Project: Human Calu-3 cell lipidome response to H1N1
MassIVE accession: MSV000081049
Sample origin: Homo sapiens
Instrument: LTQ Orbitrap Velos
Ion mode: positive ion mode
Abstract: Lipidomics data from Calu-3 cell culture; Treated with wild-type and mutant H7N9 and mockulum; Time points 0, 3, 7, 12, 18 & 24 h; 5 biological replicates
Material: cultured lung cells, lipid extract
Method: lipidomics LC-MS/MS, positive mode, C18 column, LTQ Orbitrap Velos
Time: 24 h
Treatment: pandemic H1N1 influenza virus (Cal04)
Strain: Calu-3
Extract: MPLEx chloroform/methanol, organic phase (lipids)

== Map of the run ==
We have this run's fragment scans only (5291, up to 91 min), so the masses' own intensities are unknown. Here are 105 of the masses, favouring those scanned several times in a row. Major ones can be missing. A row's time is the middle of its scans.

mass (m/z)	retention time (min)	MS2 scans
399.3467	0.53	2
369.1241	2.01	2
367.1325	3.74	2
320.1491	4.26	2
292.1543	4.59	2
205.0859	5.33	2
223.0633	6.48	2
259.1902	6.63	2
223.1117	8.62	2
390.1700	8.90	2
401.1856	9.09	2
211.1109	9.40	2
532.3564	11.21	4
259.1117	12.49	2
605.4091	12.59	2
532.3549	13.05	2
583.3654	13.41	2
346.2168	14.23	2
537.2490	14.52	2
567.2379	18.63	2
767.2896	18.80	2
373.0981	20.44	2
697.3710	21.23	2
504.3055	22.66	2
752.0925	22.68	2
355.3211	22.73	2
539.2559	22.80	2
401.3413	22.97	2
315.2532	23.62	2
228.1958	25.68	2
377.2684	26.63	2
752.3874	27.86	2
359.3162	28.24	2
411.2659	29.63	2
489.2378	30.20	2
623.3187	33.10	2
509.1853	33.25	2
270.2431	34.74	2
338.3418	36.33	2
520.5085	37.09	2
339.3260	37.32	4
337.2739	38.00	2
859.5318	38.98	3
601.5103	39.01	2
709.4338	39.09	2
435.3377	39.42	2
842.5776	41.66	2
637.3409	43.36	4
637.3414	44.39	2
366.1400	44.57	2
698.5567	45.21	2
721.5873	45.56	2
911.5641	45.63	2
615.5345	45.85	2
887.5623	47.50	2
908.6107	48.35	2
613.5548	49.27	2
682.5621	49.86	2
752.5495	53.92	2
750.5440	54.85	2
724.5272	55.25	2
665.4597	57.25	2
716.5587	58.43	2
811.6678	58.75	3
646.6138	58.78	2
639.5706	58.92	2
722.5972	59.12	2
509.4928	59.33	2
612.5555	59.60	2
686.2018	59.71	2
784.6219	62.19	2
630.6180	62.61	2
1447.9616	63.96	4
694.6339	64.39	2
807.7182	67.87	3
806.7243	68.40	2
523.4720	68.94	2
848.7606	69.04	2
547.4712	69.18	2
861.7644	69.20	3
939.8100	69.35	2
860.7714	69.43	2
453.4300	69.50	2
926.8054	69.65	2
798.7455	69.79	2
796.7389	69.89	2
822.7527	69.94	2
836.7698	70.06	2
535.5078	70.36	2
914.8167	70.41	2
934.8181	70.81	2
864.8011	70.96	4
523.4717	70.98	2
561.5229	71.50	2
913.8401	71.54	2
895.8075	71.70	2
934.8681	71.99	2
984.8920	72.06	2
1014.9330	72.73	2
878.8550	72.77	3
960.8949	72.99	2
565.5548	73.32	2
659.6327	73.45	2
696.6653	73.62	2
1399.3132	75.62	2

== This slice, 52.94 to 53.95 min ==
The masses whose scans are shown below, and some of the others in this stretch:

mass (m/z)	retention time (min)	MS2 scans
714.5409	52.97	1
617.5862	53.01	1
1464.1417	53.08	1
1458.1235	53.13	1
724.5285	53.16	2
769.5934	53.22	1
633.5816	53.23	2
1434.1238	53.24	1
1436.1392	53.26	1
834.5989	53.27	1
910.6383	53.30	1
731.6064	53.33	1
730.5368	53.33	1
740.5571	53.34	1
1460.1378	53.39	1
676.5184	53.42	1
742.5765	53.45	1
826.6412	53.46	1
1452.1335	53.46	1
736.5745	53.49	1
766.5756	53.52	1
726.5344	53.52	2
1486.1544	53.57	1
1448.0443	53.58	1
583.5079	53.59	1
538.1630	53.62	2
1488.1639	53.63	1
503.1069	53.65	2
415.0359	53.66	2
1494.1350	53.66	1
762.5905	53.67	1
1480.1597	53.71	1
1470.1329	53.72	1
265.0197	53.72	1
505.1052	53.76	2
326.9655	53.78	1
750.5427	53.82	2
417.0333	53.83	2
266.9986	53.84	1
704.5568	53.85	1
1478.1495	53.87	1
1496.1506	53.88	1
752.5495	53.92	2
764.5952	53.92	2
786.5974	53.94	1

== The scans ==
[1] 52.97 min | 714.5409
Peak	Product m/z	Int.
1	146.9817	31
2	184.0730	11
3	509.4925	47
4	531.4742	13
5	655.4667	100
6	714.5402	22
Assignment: Likely the lipid PC O-30:0 (C38H78NO7P, [M+Na]+).
Fragment ions: 146.9817 C2H5NaO4P+; 509.4925 C33H65O3+; 655.4667 C35H69NaO7P+; 714.5402 precursor

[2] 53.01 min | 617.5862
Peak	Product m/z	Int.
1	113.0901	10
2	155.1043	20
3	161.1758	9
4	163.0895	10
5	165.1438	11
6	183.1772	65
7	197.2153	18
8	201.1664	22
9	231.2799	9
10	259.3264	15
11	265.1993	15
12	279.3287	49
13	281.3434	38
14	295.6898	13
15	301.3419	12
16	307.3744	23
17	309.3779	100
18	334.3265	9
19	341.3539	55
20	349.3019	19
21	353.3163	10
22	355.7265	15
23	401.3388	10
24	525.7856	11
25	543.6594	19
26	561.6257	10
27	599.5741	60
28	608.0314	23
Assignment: Mass differences fit H2O to 599.5741. Small ions: 161.1758 C7H21N4+.

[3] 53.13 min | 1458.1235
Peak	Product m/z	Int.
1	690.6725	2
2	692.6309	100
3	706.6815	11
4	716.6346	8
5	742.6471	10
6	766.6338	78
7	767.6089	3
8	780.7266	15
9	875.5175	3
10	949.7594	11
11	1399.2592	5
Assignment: Ion formula probably C80H160N2NaO14P2+. Another ion of the same compound would help confirm this. Much of the strong signal is not assigned to this ion.

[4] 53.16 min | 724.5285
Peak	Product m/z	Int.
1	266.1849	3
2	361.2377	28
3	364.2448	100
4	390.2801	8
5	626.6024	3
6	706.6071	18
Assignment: Ion formula probably C41H75NO7P+. This scan alone may not settle the call.

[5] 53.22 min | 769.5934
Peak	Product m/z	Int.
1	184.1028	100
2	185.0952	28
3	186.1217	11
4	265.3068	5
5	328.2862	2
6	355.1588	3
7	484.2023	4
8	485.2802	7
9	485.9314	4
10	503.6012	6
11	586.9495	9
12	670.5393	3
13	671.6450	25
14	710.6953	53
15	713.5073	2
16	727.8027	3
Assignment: Ion formula probably C44H83NO7P+. The selected precursor is its M+1 isotope peak.

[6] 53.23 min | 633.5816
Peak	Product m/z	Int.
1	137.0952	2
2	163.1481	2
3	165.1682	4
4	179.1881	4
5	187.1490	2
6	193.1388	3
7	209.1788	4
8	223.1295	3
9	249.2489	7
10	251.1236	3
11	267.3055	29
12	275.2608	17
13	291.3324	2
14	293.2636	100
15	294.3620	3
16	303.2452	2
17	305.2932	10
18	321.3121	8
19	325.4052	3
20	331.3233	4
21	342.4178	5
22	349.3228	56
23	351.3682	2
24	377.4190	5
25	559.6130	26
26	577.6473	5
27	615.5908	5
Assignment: Ion formula probably C41H77O4+. This scan alone may not settle the call.

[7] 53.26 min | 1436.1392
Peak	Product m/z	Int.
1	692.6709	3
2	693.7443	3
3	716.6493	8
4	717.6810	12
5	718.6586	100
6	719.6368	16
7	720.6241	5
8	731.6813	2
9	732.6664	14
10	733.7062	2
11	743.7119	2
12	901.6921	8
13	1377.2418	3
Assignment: Ion formula probably C80H161N2O14P2+. Another ion of the same compound would help confirm this. Much of the strong signal is not assigned to this ion.

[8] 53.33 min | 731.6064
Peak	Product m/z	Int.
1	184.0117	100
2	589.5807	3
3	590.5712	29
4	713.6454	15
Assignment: Ion formula probably C41H84N2O6P+. This scan alone may not settle the call.

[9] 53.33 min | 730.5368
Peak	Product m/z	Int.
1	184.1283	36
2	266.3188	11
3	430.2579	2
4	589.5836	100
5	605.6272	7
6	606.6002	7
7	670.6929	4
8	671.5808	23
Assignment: Ion formula C40H77NO8P+; adduct and structure open. This scan alone may not settle the call.

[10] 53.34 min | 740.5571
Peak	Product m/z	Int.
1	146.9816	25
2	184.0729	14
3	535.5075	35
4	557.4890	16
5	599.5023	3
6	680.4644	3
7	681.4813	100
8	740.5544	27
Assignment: Tentatively the lipid PC O-32:1 (C40H80NO7P, [M+Na]+).
Fragment ions: 146.9816 C2H5NaO4P+; 557.4890 C35H66NaO3+; 681.4813 C37H71NaO7P+; 740.5544 precursor

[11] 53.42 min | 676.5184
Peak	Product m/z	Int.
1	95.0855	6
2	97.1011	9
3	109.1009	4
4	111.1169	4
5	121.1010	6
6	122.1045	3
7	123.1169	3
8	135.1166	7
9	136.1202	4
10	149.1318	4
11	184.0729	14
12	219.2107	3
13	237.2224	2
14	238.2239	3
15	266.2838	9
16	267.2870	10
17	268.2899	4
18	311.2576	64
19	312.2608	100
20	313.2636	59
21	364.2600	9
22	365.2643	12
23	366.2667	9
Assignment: Small ions: 135.1166 C10H15+, 121.1010 C9H13+, 97.1011 C7H13+, 95.0855 C7H11+.

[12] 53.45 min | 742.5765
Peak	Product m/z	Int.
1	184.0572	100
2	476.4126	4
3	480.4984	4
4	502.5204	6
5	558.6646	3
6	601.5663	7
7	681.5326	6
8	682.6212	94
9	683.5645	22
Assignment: Ion formula probably C42H81NO7P+. This scan alone may not settle the call.

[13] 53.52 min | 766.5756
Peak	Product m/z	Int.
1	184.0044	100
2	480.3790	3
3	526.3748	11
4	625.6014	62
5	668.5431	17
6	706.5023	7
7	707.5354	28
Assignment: Ion formula probably C44H81NO7P+.

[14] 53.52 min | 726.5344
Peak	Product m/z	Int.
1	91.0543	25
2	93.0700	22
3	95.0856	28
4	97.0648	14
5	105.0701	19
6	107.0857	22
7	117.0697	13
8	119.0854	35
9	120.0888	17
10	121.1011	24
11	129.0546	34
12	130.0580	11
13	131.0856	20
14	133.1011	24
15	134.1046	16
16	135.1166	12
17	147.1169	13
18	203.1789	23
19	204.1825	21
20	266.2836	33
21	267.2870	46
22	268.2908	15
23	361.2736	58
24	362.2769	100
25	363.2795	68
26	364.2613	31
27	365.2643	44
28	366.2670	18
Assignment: Ion formula probably C41H75NO7P+. The selected precursor is its M+2 isotope peak.

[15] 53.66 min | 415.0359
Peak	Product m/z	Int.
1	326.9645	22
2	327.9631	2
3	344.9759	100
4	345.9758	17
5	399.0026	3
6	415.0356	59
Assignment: Likely inorganic or metal-containing ion.

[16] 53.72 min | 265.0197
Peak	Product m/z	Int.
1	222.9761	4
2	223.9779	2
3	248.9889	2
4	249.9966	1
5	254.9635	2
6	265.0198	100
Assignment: Likely inorganic or metal-containing ion.

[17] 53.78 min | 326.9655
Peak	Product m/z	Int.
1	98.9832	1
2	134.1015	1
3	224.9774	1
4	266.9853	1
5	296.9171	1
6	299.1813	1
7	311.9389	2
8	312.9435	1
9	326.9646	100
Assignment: Likely inorganic or metal-containing ion.

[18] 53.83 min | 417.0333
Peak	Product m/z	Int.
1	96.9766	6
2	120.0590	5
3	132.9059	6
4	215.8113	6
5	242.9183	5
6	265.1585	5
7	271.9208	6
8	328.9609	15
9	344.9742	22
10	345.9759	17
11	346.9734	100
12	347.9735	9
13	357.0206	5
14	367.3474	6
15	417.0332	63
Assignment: Likely inorganic or metal-containing ion.

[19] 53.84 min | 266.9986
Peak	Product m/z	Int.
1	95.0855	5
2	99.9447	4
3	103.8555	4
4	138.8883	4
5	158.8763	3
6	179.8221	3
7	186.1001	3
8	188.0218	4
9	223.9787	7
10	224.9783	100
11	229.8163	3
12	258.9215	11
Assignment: Likely inorganic or metal-containing ion. This scan alone may not settle the call.

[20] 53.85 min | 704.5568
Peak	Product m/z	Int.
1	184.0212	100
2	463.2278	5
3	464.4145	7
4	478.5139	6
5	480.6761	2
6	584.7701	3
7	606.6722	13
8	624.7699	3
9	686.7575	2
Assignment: Ion formula probably C39H79NO7P+. This scan alone may not settle the call. Much of the strong signal is not assigned to this ion.

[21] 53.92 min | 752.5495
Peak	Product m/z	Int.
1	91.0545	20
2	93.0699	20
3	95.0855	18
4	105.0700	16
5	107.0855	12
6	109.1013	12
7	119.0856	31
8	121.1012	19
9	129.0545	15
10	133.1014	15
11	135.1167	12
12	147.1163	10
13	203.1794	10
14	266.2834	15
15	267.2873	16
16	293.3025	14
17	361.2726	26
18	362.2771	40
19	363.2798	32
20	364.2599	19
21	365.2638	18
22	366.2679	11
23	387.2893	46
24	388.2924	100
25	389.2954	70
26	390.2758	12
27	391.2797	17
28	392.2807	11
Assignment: Ion formula probably C43H77NO7P+. The selected precursor is its M+2 isotope peak.

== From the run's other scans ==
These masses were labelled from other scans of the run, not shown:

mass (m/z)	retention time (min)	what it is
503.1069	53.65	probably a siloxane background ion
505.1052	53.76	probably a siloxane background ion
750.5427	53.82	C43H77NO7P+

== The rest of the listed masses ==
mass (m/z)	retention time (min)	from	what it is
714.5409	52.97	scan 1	likely PC O-30:0, C38H78NO7P [M+Na]+
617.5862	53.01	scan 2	no label
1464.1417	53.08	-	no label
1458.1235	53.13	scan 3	tentatively C80H160N2NaO14P2+ (the spectrum may be mixed)
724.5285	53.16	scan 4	tentatively C41H75NO7P+
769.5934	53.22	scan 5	perhaps an isotope peak of C44H83NO7P+
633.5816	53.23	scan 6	tentatively C41H77O4+
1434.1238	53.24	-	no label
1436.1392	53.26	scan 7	tentatively C80H161N2O14P2+ (the spectrum may be mixed)
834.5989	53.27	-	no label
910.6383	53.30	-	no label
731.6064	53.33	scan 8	tentatively C41H84N2O6P+
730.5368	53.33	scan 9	probably C40H77NO8P+
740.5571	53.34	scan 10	tentatively PC O-32:1, C40H80NO7P [M+Na]+
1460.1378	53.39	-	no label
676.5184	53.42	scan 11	no label
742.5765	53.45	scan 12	tentatively C42H81NO7P+
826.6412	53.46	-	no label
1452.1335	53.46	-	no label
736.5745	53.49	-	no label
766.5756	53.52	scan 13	tentatively C44H81NO7P+
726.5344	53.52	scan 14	perhaps an isotope peak of C41H75NO7P+
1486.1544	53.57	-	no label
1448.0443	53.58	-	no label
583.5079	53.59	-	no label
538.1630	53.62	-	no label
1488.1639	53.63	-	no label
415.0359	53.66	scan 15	probably an inorganic or metal-containing ion
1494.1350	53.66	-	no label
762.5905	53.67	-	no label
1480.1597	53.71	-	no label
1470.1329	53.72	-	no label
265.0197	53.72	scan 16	probably an inorganic or metal-containing ion
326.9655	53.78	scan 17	probably an inorganic or metal-containing ion
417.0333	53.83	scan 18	probably an inorganic or metal-containing ion
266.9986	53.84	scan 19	probably an inorganic or metal-containing ion
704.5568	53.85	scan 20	tentatively C39H79NO7P+ (the spectrum may be mixed)
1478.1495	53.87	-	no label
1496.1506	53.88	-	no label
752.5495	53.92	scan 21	perhaps an isotope peak of C43H77NO7P+
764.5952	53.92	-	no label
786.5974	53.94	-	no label